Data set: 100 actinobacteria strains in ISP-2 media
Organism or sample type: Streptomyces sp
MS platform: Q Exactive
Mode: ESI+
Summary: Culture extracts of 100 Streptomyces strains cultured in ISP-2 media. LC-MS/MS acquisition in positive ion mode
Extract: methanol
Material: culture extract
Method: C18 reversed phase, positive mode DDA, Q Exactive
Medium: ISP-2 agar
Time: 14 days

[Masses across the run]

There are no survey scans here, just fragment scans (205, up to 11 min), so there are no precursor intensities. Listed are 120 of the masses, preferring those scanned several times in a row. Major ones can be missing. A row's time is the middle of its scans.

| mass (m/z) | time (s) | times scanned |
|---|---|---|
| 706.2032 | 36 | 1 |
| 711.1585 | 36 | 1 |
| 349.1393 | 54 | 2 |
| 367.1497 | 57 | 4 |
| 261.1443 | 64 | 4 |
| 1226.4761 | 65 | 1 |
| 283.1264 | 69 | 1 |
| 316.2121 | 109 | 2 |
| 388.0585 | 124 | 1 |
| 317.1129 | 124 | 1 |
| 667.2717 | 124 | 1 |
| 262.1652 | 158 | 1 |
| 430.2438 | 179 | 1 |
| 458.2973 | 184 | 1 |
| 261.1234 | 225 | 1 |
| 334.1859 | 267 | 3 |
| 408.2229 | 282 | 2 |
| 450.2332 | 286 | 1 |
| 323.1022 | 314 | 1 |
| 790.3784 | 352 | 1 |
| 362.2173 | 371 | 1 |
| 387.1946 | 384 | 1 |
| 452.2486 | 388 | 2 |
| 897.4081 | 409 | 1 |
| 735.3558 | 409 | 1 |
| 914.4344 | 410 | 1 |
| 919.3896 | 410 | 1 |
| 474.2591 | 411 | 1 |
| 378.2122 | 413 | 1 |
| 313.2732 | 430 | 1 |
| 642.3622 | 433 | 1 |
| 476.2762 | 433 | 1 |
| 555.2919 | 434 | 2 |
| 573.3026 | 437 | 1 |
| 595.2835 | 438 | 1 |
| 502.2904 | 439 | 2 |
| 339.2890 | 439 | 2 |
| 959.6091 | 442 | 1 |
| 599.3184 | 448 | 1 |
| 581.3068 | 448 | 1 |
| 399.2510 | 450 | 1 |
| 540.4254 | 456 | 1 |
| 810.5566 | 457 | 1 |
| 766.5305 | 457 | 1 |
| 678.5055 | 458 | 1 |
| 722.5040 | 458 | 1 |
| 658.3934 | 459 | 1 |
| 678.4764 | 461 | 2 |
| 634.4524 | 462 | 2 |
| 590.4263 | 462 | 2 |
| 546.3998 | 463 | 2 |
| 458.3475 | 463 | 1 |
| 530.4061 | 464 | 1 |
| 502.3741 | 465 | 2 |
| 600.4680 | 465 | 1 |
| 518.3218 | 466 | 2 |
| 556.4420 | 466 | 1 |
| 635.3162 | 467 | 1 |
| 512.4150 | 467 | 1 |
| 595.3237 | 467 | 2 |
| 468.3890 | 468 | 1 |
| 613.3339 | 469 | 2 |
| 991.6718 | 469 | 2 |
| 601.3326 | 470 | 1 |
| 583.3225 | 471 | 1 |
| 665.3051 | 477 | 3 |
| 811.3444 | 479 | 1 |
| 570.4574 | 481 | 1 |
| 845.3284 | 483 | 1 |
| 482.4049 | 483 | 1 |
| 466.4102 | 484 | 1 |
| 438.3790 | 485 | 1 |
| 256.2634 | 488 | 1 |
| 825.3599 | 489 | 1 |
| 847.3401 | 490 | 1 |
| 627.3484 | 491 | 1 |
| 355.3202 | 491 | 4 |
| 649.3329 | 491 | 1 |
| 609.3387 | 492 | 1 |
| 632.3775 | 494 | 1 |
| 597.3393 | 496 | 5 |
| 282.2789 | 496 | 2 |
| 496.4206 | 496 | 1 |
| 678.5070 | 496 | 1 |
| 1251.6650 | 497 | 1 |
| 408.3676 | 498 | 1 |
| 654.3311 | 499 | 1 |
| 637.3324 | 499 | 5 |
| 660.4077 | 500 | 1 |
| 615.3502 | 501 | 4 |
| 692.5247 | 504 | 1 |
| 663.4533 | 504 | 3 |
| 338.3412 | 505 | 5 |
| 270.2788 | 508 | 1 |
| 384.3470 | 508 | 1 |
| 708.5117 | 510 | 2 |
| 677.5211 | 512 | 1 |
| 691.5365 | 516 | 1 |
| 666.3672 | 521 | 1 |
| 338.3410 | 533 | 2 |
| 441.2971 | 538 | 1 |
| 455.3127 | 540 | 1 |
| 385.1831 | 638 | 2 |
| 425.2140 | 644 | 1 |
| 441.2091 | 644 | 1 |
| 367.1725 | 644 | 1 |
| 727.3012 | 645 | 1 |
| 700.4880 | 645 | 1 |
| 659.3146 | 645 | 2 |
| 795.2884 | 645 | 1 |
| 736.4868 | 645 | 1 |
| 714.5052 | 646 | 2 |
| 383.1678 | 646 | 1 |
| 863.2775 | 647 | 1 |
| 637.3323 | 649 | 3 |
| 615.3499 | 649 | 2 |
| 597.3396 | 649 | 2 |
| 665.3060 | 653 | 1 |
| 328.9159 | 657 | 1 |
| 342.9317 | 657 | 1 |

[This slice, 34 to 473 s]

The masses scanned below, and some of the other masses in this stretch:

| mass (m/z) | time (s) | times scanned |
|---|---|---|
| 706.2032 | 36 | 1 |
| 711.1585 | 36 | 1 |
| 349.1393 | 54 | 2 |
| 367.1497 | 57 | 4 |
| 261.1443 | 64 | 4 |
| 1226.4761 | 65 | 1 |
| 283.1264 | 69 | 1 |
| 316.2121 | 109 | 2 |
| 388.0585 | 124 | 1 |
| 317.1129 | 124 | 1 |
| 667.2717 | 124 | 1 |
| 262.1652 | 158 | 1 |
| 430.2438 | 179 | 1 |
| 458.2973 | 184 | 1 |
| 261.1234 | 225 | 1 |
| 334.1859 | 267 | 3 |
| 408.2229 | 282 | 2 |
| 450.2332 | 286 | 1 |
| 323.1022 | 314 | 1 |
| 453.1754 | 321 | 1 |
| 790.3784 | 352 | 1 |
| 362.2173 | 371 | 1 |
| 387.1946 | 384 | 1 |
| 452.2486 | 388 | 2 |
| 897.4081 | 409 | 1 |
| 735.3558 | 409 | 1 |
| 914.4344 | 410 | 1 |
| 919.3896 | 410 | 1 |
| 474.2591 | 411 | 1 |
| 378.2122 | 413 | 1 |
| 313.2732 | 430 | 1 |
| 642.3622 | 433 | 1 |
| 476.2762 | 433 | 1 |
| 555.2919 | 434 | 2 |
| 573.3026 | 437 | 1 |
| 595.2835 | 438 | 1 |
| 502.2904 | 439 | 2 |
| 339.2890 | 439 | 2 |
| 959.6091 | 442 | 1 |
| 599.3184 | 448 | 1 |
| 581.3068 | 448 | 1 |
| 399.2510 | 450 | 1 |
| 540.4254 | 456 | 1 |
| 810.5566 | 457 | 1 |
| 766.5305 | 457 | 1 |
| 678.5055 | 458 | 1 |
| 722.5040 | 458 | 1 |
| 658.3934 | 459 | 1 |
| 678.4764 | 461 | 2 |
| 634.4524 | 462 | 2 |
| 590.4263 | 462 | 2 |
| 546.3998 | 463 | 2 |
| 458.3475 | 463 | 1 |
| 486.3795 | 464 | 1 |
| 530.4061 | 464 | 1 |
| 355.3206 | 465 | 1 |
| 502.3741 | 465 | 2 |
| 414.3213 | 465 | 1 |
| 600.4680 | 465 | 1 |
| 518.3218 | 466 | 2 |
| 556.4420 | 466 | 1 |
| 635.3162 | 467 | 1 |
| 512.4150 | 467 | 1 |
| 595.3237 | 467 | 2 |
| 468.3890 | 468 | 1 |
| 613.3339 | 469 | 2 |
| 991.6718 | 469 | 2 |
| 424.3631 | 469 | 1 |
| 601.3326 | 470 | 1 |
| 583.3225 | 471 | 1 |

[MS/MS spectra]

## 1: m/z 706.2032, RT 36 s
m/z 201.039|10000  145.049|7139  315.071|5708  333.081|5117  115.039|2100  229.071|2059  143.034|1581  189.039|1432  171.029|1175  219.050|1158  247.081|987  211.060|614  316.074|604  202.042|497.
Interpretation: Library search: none. Ranked ion formulas (unconfirmed): C25H40NO22+, score 0.81. Assuming C25H40NO22+: assigned ions: 333.081 C13H17O10+, 315.071 C13H15O9+, 247.081 C10H15O7+, 229.071 C10H13O6+, 219.050 C8H11O7+, 211.060 C10H11O5+, 201.039 C8H9O6+, 189.039 C7H9O6+, 171.029 C7H7O5+, 145.049 C6H9O4+, 143.034 C6H7O4+, 115.039 C5H7O3+.

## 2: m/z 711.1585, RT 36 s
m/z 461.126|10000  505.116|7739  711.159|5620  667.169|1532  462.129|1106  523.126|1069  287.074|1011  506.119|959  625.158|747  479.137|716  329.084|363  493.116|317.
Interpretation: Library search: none. Ranked ion formulas (unconfirmed): C22H35N2O24+, score 0.10. Neutral losses: CO2 to 667.169.

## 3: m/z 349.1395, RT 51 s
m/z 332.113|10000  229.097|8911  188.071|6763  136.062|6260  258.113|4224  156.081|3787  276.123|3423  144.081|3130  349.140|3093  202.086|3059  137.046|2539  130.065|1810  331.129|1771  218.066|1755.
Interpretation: Composition C17H21N2O6+; not identified further.
Assigned peaks: 349.140 precursor; 332.113 C17H18NO6+; 331.129 C17H19N2O5+; 276.123 C15H18NO4+; 258.113 C15H16NO3+; 229.097 C13H13N2O2+; 218.066 C8H12NO6+; 202.086 C12H12NO2+; 188.071 C11H10NO2+; 156.081 C11H10N+; 144.081 C10H10N+; 130.065 C9H8N+

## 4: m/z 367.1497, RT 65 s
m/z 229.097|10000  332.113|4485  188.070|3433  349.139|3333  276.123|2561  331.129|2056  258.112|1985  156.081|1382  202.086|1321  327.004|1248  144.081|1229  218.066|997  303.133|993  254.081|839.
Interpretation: [M+H]+ of C17H22N2O7; probably 1-beta-D-Glucopyranosyl-L-tryptophan, NC(Cc1cn(C2OC(CO)C(O)C(O)C2O)c2ccccc12)C(=O)O or a near isomer.
Assigned peaks: 349.139 C17H21N2O6+; 332.113 C17H18NO6+; 331.129 C17H19N2O5+; 303.133 C16H19N2O4+; 276.123 C15H18NO4+; 258.112 C15H16NO3+; 254.081 C15H12NO3+; 229.097 C13H13N2O2+; 218.066 C8H12NO6+; 202.086 C12H12NO2+; 188.070 C11H10NO2+; 156.081 C11H10N+; 144.081 C10H10N+

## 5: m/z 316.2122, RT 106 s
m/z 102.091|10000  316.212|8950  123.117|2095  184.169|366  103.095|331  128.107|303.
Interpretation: Likely formula C16H29NO5 ([M+H]+, ion C16H30NO5+).
Ranked candidates for C16H29NO5 [M+H]+: 0.11 COC(=O)CCC(=O)OCCN1C(C)(C)CC(O)CC1(C)C; 0.03 CC1(C)CC(OC(=O)CCCC(=O)O)CC(C)(C)N1CCO (in silico); 0.03 COC(=O)CCC(=O)OC1CC(C)(C)N(CCO)C(C)(C)C1 (in silico); 0.83 not listed
Assigned peaks: 316.212 precursor; 123.117 C9H15+; 102.091 C5H12NO+

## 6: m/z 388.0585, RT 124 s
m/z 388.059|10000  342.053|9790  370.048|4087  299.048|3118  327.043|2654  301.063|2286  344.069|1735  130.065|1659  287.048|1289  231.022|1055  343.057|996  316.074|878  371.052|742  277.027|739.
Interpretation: Tentative composition C19H15ClNO6+.
Assigned peaks: 388.059 precursor; 370.048 C19H13ClNO5+; 344.069 C18H15ClNO4+; 342.053 C18H13ClNO4+; 327.043 C18H12ClO4+; 316.074 C17H15ClNO3+; 301.063 C17H14ClO3+; 299.048 C17H12ClO3+; 287.048 C16H12ClO3+; 277.027 C14H10ClO4+; 231.022 C13H8ClO2+; 130.065 C9H8N+

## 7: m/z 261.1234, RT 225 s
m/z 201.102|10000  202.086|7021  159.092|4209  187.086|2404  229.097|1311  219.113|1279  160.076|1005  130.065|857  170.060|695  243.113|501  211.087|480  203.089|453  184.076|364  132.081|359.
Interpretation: Tentatively methyl (2S)-2-acetamido-3-(1H-indol-3-yl)propanoate, COC(=O)C(Cc1c[nH]c2ccccc12)NC(C)=O (C14H16N2O3, [M+H]+).
Ranked candidates for C14H16N2O3 [M+H]+: 0.66 methyl (2S)-2-acetamido-3-(1H-indol-3-yl)propanoate, COC(=O)C(Cc1c[nH]c2ccccc12)NC(C)=O; 0.06 N-acetyl-N-[2-(5-hydroxy-1H-indol-3-yl)ethyl]acetamide, CC(=O)N(CCc1c[nH]c2ccc(O)cc12)C(C)=O; 0.28 not listed
Assigned peaks: 243.113 C14H15N2O2+; 229.097 C13H13N2O2+; 219.113 C12H15N2O2+; 211.087 C13H11N2O+; 202.086 C12H12NO2+; 201.102 C12H13N2O+; 187.086 C11H11N2O+; 170.060 C11H8NO+; 160.076 C10H10NO+; 159.092 C10H11N2+; 130.065 C9H8N+

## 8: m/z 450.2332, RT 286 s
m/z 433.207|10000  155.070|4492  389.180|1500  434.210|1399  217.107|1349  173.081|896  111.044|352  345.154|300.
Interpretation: [M+NH4]+ of C20H32O10, probably 1,4,7,14,17,20-hexaoxacyclohexacosane-8,13,21,26-tetrone, O=C1CCCCC(=O)OCCOCCOC(=O)CCCCC(=O)OCCOCCO1. Class: Carboxylic acids and derivatives.
Ranked candidates for C20H32O10 [M+NH4]+: 0.73 1,4,7,14,17,20-hexaoxacyclohexacosane-8,13,21,26-tetrone, O=C1CCCCC(=O)OCCOCCOC(=O)CCCCC(=O)OCCOCCO1; 0.27 not listed
Assigned peaks: 433.207 C20H33O10+; 389.180 C18H29O9+; 217.107 C10H17O5+; 173.081 C8H13O4+; 155.070 C8H11O3+

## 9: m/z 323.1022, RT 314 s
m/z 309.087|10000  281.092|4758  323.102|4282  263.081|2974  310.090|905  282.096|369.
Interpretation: Tentatively COC(=O)c1cc2c([nH]c3ccccc32)c(-c2ccc(CO)o2)n1 (C18H14N2O4, [M+H]+).
Ranked candidates for C18H14N2O4 [M+H]+: 0.63 COC(=O)c1cc2c([nH]c3ccccc32)c(-c2ccc(CO)o2)n1; 0.37 not listed
Assigned peaks: 323.102 precursor; 309.087 C17H13N2O4+; 281.092 C16H13N2O3+; 263.081 C16H11N2O2+

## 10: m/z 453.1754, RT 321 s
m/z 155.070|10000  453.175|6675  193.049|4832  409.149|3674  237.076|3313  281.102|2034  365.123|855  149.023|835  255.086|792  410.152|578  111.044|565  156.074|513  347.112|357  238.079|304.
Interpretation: [M+H]+ of C22H28O10; a weak lead is O=C1CCCCC(=O)OCCOCCOC(=O)c2cccc(c2)C(=O)OCCOCCO1 or something close to it. Class: Carboxylic acids and derivatives.
Assigned peaks: 453.175 precursor; 409.149 C20H25O9+; 365.123 C18H21O8+; 281.102 C14H17O6+; 255.086 C12H15O6+; 237.076 C12H13O5+; 193.049 C10H9O4+; 155.070 C8H11O3+; 149.023 C8H5O3+; 111.044 C6H7O2+

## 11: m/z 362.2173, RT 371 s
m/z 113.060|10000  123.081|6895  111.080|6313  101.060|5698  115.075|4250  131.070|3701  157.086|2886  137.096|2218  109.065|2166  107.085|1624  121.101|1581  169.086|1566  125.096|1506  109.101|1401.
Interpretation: Likely formula C17H28O7 ([M+NH4]+, ion C17H32NO7+).
Assigned peaks: 169.086 C9H13O3+; 157.086 C8H13O3+; 137.096 C9H13O+; 131.070 C6H11O3+; 125.096 C8H13O+; 123.081 C8H11O+; 121.101 C9H13+; 115.075 C6H11O2+; 113.060 C6H9O2+; 111.080 C7H11O+; 109.101 C8H13+; 109.065 C7H9O+; 107.085 C8H11+; 101.060 C5H9O2+

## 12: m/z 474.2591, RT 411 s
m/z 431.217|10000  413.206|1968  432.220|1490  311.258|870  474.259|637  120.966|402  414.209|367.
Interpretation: Tentatively the lipid LPE 16:1 (C21H42NO7P, [M+Na]+).
Assigned peaks: 474.259 precursor; 431.217 C19H37NaO7P+; 413.206 C19H35NaO6P+; 311.258 C19H35O3+

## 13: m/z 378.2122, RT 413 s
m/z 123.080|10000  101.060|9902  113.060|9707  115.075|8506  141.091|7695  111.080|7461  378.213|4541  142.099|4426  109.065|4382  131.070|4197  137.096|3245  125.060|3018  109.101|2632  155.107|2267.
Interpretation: Tentative composition C17H32NO8+.
Assigned peaks: 378.213 precursor; 155.107 C9H15O2+; 141.091 C8H13O2+; 137.096 C9H13O+; 131.070 C6H11O3+; 125.060 C7H9O2+; 123.080 C8H11O+; 115.075 C6H11O2+; 113.060 C6H9O2+; 111.080 C7H11O+; 109.101 C8H13+; 109.065 C7H9O+; 101.060 C5H9O2+

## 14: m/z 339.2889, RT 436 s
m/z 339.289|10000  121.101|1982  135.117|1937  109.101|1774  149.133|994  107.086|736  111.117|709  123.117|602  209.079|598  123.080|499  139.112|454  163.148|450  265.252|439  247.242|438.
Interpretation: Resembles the [M+H]+ spectrum of FA 18:1 ethyl ester (m/z 311.2945); the precursor differs by +CO. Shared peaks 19, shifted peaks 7. Likely C21H38O3, observed as [M+H]+. The formula is firmer than the structure.
Assigned peaks: 339.289 precursor; 265.252 C18H33O+; 247.242 C18H31+; 163.148 C12H19+; 149.133 C11H17+; 139.112 C9H15O+; 135.117 C10H15+; 123.117 C9H15+; 123.080 C8H11O+; 121.101 C9H13+; 111.117 C8H15+; 109.101 C8H13+; 107.086 C8H11+

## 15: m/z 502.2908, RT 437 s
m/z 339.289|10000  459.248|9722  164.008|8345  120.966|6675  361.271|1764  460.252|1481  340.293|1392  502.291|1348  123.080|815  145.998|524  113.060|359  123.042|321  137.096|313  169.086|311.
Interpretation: C23H46NO7P, [M+Na]+: LPE 18:1 or an isomer (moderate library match).
Assigned peaks: 502.291 precursor; 459.248 C21H41NaO7P+; 361.271 C21H38NaO3+; 339.289 C21H39O3+; 164.008 C2H8NNaO4P+; 145.998 C2H6NNaO3P+

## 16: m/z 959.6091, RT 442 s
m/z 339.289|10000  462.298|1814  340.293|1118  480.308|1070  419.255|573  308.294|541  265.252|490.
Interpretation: Tentative composition C46H93N2O14P2+. Class: Glycerophospholipids.
Assigned peaks: 339.289 C21H39O3+; 308.294 C20H38NO+; 265.252 C18H33O+

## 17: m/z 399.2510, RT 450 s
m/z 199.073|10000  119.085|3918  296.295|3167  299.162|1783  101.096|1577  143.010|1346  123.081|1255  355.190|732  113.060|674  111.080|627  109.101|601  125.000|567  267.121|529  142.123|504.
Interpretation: [M+H]+ of C18H39O7P, probably Tri(butoxyethyl)phosphate, CCCCOCCOP(=O)(OCCOCCCC)OCCOCCCC.
Ranked candidates for C18H39O7P [M+H]+: 0.88 Tri(butoxyethyl)phosphate, CCCCOCCOP(=O)(OCCOCCCC)OCCOCCCC; 0.12 not listed
Assigned peaks: 299.162 C12H28O6P+ (*OP(=O)(OCCOCCCC)OCCOCCCC); 199.073 C6H16O5P+; 143.010 C2H8O5P+; 125.000 C2H6O4P+; 123.081 C8H11O+; 119.085 C9H11+; 113.060 C6H9O2+; 111.080 C7H11O+; 109.101 C8H13+; 101.096 C6H13O+ (*CCOCCCC)

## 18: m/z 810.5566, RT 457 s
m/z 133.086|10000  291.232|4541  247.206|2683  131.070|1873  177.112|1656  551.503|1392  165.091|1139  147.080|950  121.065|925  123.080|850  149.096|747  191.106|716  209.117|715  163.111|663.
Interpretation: [M+NH4]+ of C41H76O14; a weak lead is CCCCCCCCCc1ccc(OCCOCCOCCOCCOCCOCCOCCOCCOCCOCCOCCOCCOCCO)cc1 or something close to it.
Ranked candidates for C41H76O14 [M+NH4]+: 0.38 CCCCCCCCCc1ccc(OCCOCCOCCOCCOCCOCCOCCOCCOCCOCCOCCOCCOCCO)cc1; 0.06 CCC(C)CCC(CC)c1ccc(OCCOCCOCCOCCOCCOCCOCCOCCOCCOCCOCCOCCOCCO)cc1; 0.05 CCCCCCC(C)(C)c1ccc(OCCOCCOCCOCCOCCOCCOCCOCCOCCOCCOCCOCCOCCO)cc1; 0.04 CCCCCC(C)(CC)c1ccc(OCCOCCOCCOCCOCCOCCOCCOCCOCCOCCOCCOCCOCCO)cc1; 0.47 not listed
Assigned peaks: 551.503 C35H67O4+; 291.232 C19H31O2+; 247.206 C17H27O+; 209.117 C12H17O3+; 191.106 C12H15O2+; 177.112 C8H17O4+; 165.091 C10H13O2+; 163.111 C11H15O+; 149.096 C10H13O+; 147.080 C10H11O+; 133.086 C6H13O3+; 131.070 C6H11O3+; 123.080 C8H11O+; 121.065 C8H9O+

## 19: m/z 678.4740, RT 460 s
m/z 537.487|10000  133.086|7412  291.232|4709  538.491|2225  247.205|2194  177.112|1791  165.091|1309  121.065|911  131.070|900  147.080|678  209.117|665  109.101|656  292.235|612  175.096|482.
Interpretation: [M+NH4]+ of C35H64O11; a weak lead is CCCCCCCCCc1ccc(OCCOCCOCCOCCOCCOCCOCCOCCOCCOCCO)cc1 or something close to it.
Ranked candidates for C35H64O11 [M+NH4]+: 0.20 CCCCCCCCCc1ccc(OCCOCCOCCOCCOCCOCCOCCOCCOCCOCCO)cc1; 0.03 CCCCCC(C)(CC)c1ccc(OCCOCCOCCOCCOCCOCCOCCOCCOCCOCCO)cc1; 0.77 not listed
Assigned peaks: 537.487 C34H65O4+; 291.232 C19H31O2+; 247.205 C17H27O+; 209.117 C12H17O3+; 177.112 C8H17O4+; 175.096 C8H15O4+; 165.091 C10H13O2+; 147.080 C10H11O+; 133.086 C6H13O3+; 131.070 C6H11O3+; 121.065 C8H9O+; 109.101 C8H13+

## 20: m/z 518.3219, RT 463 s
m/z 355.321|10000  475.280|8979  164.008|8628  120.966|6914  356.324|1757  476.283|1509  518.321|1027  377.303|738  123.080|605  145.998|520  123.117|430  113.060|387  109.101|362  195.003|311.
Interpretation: Likely formula C24H50NO7P ([M+Na]+, ion C24H50NNaO7P+).
Assigned peaks: 518.321 precursor; 475.280 C22H45NaO7P+; 377.303 C22H42NaO3+; 355.321 C22H43O3+; 164.008 C2H8NNaO4P+; 145.998 C2H6NNaO3P+; 123.117 C9H15+; 123.080 C8H11O+

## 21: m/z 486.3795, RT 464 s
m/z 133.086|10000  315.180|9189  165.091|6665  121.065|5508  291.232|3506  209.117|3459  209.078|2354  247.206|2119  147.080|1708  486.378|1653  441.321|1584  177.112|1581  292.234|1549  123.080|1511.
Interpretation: Tentative composition C27H52NO6+.
Assigned peaks: 486.378 precursor; 441.321 C25H45O6+; 315.180 C16H27O6+; 247.206 C17H27O+; 209.117 C12H17O3+; 165.091 C10H13O2+; 147.080 C10H11O+; 123.080 C8H11O+; 121.065 C8H9O+

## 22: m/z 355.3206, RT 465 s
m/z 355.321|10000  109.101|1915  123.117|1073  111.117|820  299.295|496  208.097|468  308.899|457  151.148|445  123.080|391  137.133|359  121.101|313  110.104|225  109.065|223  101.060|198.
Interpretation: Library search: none. Ranked ion formulas (unconfirmed): C22H43O3+, score 0.55. Assuming C22H43O3+: fragment formulas: 299.295 C19H39O2+, 151.148 C11H19+, 137.133 C10H17+, 123.117 C9H15+, 123.080 C8H11O+, 121.101 C9H13+, 111.117 C8H15+, 109.101 C8H13+, 109.065 C7H9O+, 101.060 C5H9O2+.

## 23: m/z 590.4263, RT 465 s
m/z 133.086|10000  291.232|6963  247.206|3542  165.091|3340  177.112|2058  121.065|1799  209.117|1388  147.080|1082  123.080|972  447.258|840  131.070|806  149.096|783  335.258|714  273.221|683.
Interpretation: [M+NH4]+ of C31H56O9; a weak lead is CCCCCCCCCc1ccc(OCCOCCOCCOCCOCCOCCOCCOCCO)cc1 or something close to it.
Ranked candidates for C31H56O9 [M+NH4]+: 0.32 CCCCCCCCCc1ccc(OCCOCCOCCOCCOCCOCCOCCOCCO)cc1; 0.06 CCCCCCC(C)(C)c1ccc(OCCOCCOCCOCCOCCOCCOCCOCCO)cc1; 0.04 CCC(C)CCC(CC)c1ccc(OCCOCCOCCOCCOCCOCCOCCOCCO)cc1; 0.04 CCCCC(CCCC)c1ccc(OCCOCCOCCOCCOCCOCCOCCOCCO)cc1; 0.03 CCCCCC(C)(CC)c1ccc(OCCOCCOCCOCCOCCOCCOCCOCCO)cc1; 0.51 not listed
Assigned peaks: 447.258 C22H39O9+; 291.232 C19H31O2+; 273.221 C19H29O+; 247.206 C17H27O+; 209.117 C12H17O3+; 165.091 C10H13O2+; 149.096 C10H13O+; 147.080 C10H11O+; 131.070 C6H11O3+; 123.080 C8H11O+; 121.065 C8H9O+

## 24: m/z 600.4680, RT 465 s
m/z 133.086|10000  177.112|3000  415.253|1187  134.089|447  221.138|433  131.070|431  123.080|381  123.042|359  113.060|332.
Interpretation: [M+NH4]+ of C30H62O10; probably Polidocanol, CCCCCCCCCCCCOCCOCCOCCOCCOCCOCCOCCOCCOCCO or a near isomer.
Assigned peaks: 415.253 C18H39O10+; 221.138 C10H21O5+; 177.112 C8H17O4+; 133.086 C6H13O3+; 131.070 C6H11O3+

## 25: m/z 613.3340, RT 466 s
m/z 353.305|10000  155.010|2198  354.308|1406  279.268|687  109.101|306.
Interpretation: Probably LPI 19:1, C28H53O12P, as [M+H]+.
Assigned peaks: 353.305 C22H41O3+; 279.268 C19H35O+; 155.010 C3H8O5P+

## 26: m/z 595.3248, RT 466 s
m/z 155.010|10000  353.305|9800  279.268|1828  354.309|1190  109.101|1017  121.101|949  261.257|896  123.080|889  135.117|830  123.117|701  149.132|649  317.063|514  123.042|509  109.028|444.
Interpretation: Comes out with scan 25, and the two masses fit one molecule, C28H53O12P, as [M+H]+ there and [M+H-H2O]+ here. Tentatively the lipid LPI 19:1 (C28H53O12P, [M+H-H2O]+).
Assigned peaks: 353.305 C22H41O3+; 317.063 C9H18O10P+; 279.268 C19H35O+; 261.257 C19H33+; 155.010 C3H8O5P+; 149.132 C11H17+; 135.117 C10H15+; 123.117 C9H15+; 123.080 C8H11O+; 121.101 C9H13+; 109.101 C8H13+; 109.028 C6H5O2+

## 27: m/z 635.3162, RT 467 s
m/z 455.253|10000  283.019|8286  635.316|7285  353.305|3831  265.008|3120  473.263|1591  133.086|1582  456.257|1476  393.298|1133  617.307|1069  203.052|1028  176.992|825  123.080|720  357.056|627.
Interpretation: Comes out with scan 25, and the two masses fit one molecule, C28H53O12P, as [M+H]+ there and [M+Na]+ here. Tentatively the lipid PI O-19:1 (C28H53O12P, [M+Na]+).
Assigned peaks: 635.316 precursor; 617.307 C28H51NaO11P+; 473.263 C22H43NaO7P+; 455.253 C22H41NaO6P+; 393.298 C22H42NaO4+; 357.056 C9H19NaO11P+; 353.305 C22H41O3+; 283.019 C6H13NaO9P+; 265.008 C6H11NaO8P+; 203.052 C6H12NaO6+; 176.992 C3H7NaO5P+; 133.086 C6H13O3+; 123.080 C8H11O+

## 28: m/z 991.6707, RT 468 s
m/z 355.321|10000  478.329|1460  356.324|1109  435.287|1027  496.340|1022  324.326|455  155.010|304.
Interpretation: Elutes with scan 20, and the two masses fit one molecule, C24H50NO7P, as [M+Na]+ there and [2M+H]+ here. From this scan alone: [2M+Na]+ of C27H48O7; a weak lead is CCCCCCCCCc1ccc(OCCOCCOCCOCCOCCOCCO)cc1 or something close to it. Another ion of the same compound would help confirm this.
Assigned peaks: 435.287 C27H40NaO3+; 355.321 C22H43O3+

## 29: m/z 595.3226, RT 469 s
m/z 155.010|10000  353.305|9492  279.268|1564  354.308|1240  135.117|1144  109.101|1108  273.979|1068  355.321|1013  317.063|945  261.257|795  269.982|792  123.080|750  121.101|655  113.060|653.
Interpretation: Comes out with scan 25, and together they fit one molecule, C28H53O12P, as [M+H]+ there and [M+H-H2O]+ here. Tentatively the lipid LPI 19:1 (C28H53O12P, [M+H-H2O]+).
Assigned peaks: 355.321 C22H43O3+; 353.305 C22H41O3+; 317.063 C9H18O10P+; 279.268 C19H35O+; 261.257 C19H33+; 155.010 C3H8O5P+; 135.117 C10H15+; 123.080 C8H11O+; 121.101 C9H13+; 113.060 C6H9O2+; 109.101 C8H13+

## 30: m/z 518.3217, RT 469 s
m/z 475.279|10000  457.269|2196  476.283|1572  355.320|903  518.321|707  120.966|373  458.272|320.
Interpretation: Tentatively the lipid LPE 19:0 (C24H50NO7P, [M+Na]+).
Assigned peaks: 518.321 precursor; 475.279 C22H45NaO7P+; 457.269 C22H43NaO6P+; 355.320 C22H43O3+

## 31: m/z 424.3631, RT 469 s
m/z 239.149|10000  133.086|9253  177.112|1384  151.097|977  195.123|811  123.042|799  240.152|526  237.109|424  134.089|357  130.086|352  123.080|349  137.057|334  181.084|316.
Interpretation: [M+NH4]+ of C22H46O6; probably Laureth-5, CCCCCCCCCCCCOCCOCCOCCOCCOCCO or a near isomer.
Ranked candidates for C22H46O6 [M+NH4]+: 0.44 Laureth-5, CCCCCCCCCCCCOCCOCCOCCOCCOCCO; 0.17 CCCCCCCCCCC(C)OCCOCCOCCOCCOCCO; 0.04 CCCCCCCCCC(CC)OCCOCCOCCOCCOCCO; 0.03 CCCCCCCC(CCCC)OCCOCCOCCOCCOCCO; 0.32 not listed
Assigned peaks: 239.149 C10H23O6+; 195.123 C8H19O5+; 151.097 C6H15O4+

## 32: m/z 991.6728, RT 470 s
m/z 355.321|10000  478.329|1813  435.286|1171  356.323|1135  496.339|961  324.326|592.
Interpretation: Appears at about the same time as scan 30, and together they fit one molecule, C24H50NO7P, as [M+Na]+ there and [2M+H]+ here. Tentatively the lipid LPE 19:0 (C24H50NO7P, [2M+H]+). Another ion of the same compound would help confirm this.
Assigned peaks: 496.339 C24H51NO7P+; 355.321 C22H43O3+; 324.326 C21H42NO+

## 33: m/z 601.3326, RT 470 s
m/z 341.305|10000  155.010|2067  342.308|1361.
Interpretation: Probably LPI 18:0, C27H53O12P, as [M+H]+.
Assigned peaks: 341.305 C21H41O3+; 155.010 C3H8O5P+

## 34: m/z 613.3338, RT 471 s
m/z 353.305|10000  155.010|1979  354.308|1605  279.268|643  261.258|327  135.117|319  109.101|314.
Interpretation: Probably LPI 19:1, C28H53O12P, as [M+H]+.
Assigned peaks: 353.305 C22H41O3+; 279.268 C19H35O+; 155.010 C3H8O5P+

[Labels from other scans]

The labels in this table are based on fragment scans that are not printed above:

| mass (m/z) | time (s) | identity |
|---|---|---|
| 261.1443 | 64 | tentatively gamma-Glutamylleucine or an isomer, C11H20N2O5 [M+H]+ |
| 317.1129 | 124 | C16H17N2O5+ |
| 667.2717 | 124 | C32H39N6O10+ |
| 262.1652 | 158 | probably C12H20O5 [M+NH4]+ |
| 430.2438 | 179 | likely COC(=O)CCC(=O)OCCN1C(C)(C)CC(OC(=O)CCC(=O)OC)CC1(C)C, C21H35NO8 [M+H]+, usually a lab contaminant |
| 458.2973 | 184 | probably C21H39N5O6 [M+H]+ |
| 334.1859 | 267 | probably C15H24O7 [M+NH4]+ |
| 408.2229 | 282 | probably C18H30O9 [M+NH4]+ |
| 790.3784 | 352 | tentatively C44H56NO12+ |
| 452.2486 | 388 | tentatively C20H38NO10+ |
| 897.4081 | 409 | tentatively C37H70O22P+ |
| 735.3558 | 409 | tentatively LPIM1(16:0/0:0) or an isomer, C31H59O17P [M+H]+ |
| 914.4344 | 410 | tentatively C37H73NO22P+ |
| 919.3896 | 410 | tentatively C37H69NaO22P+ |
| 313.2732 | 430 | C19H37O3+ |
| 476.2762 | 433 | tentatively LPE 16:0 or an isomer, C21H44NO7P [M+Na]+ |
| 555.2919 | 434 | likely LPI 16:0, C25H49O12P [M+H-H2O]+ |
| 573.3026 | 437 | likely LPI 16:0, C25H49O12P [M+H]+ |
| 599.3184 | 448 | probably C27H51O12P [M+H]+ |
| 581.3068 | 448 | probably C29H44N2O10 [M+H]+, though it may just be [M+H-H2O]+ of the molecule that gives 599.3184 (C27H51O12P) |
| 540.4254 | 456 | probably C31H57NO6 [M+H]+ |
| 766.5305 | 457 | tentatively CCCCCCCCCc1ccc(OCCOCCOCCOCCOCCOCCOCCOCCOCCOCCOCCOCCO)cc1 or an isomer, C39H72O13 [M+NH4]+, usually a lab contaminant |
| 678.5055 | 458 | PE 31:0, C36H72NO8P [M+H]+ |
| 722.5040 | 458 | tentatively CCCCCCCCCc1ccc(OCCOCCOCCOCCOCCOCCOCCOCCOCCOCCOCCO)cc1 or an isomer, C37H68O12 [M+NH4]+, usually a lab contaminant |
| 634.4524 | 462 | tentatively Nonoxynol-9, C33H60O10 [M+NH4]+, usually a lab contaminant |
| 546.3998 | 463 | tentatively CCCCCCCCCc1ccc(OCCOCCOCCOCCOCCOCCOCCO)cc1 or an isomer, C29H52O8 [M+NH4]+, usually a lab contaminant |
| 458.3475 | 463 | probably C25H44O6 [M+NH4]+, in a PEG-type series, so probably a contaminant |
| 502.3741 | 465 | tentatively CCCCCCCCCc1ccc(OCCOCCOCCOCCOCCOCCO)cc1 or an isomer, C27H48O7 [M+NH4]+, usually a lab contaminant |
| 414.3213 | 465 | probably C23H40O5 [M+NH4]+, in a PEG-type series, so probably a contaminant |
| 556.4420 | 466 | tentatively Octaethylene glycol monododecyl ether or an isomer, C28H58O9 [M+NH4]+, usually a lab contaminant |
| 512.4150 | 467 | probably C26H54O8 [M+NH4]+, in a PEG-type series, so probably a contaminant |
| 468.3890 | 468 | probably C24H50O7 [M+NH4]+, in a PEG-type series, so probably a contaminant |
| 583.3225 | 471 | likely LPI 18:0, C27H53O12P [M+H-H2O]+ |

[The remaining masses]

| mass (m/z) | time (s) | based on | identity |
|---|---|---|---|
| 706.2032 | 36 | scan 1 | unknown |
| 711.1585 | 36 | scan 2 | unknown |
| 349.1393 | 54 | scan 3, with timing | probably [M+H-H2O]+ of the molecule that gives 367.1497 (likely 1-beta-D-Glucopyranosyl-L-tryptophan or an isomer) |
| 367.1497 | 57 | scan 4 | likely 1-beta-D-Glucopyranosyl-L-tryptophan or an isomer, C17H22N2O7 [M+H]+ |
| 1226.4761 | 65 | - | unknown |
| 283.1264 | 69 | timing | probably [M+Na]+ of the molecule that gives 261.1443 (tentatively gamma-Glutamylleucine or an isomer) |
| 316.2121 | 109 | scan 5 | probably C16H29NO5 [M+H]+ |
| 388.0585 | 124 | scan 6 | tentatively C19H15ClNO6+ |
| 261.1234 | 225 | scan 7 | tentatively methyl (2S)-2-acetamido-3-(1H-indol-3-yl)propanoate, C14H16N2O3 [M+H]+ |
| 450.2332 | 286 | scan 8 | likely 1,4,7,14,17,20-hexaoxacyclohexacosane-8,13,21,26-tetrone, C20H32O10 [M+NH4]+, usually a lab contaminant |
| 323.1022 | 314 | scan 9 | tentatively COC(=O)c1cc2c([nH]c3ccccc32)c(-c2ccc(CO)o2)n1, C18H14N2O4 [M+H]+ |
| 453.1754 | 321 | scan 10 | tentatively O=C1CCCCC(=O)OCCOCCOC(=O)c2cccc(c2)C(=O)OCCOCCO1 or an isomer, C22H28O10 [M+H]+, usually a lab contaminant |
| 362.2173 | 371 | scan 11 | probably C17H28O7 [M+NH4]+ |
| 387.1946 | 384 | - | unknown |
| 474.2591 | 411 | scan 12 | tentatively LPE 16:1, C21H42NO7P [M+Na]+ |
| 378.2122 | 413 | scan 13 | tentatively C17H32NO8+ |
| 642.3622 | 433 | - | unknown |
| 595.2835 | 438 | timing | probably [M+Na]+ of the molecule that gives 573.3026 (likely LPI 16:0) |
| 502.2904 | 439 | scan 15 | tentatively LPE 18:1 or an isomer, C23H46NO7P [M+Na]+ |
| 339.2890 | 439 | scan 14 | probably C21H38O3 [M+H]+ |
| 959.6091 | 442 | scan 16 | tentatively C46H93N2O14P2+ |
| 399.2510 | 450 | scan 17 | likely Tri(butoxyethyl)phosphate, C18H39O7P [M+H]+, usually a lab contaminant |
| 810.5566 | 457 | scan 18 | tentatively CCCCCCCCCc1ccc(OCCOCCOCCOCCOCCOCCOCCOCCOCCOCCOCCOCCOCCO)cc1 or an isomer, C41H76O14 [M+NH4]+, usually a lab contaminant |
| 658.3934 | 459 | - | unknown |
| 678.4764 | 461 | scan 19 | tentatively CCCCCCCCCc1ccc(OCCOCCOCCOCCOCCOCCOCCOCCOCCOCCO)cc1 or an isomer, C35H64O11 [M+NH4]+, usually a lab contaminant |
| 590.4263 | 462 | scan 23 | tentatively CCCCCCCCCc1ccc(OCCOCCOCCOCCOCCOCCOCCOCCO)cc1 or an isomer, C31H56O9 [M+NH4]+, usually a lab contaminant |
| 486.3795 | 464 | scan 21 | tentatively C27H52NO6+ |
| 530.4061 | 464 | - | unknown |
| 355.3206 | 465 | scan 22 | unknown |
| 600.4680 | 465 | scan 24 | likely Polidocanol or an isomer, C30H62O10 [M+NH4]+, usually a lab contaminant |
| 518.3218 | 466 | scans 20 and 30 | tentatively LPE 19:0, C24H50NO7P [M+Na]+ |
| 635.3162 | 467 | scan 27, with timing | probably [M+Na]+ of the molecule that gives 613.3339 (likely LPI 19:1) |
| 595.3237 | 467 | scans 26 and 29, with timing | probably [M+H-H2O]+ of the molecule that gives 613.3339 (likely LPI 19:1) |
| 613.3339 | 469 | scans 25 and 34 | likely LPI 19:1, C28H53O12P [M+H]+ |
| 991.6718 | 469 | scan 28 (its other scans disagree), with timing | tentatively CCCCCCCCCc1ccc(OCCOCCOCCOCCOCCOCCO)cc1 or an isomer, C27H48O7 [2M+Na]+, usually a lab contaminant, though it may just be [2M+H]+ of the molecule that gives 518.3218 (tentatively LPE 19:0) |
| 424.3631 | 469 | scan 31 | likely Laureth-5 or an isomer, C22H46O6 [M+NH4]+, usually a lab contaminant |
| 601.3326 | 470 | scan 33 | likely LPI 18:0, C27H53O12P [M+H]+ |

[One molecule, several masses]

- At 57 s, 2 masses probably come from one molecule, likely 1-beta-D-Glucopyranosyl-L-tryptophan or an isomer (C17H22N2O7): 367.1497 [M+H]+ and 349.1393 [M+H-H2O]+.
- At 64 s, 2 masses probably come from one molecule, tentatively gamma-Glutamylleucine or an isomer (C11H20N2O5): 261.1443 [M+H]+ and 283.1264 [M+Na]+.
- At 437 s, 2 masses probably come from one molecule, likely LPI 16:0 (C25H49O12P): 573.3026 [M+H]+ and 595.2835 [M+Na]+.
- At 469 s, 3 masses probably come from one molecule, likely LPI 19:1 (C28H53O12P): 613.3339 [M+H]+, 635.3162 [M+Na]+ and 595.3237 [M+H-H2O]+.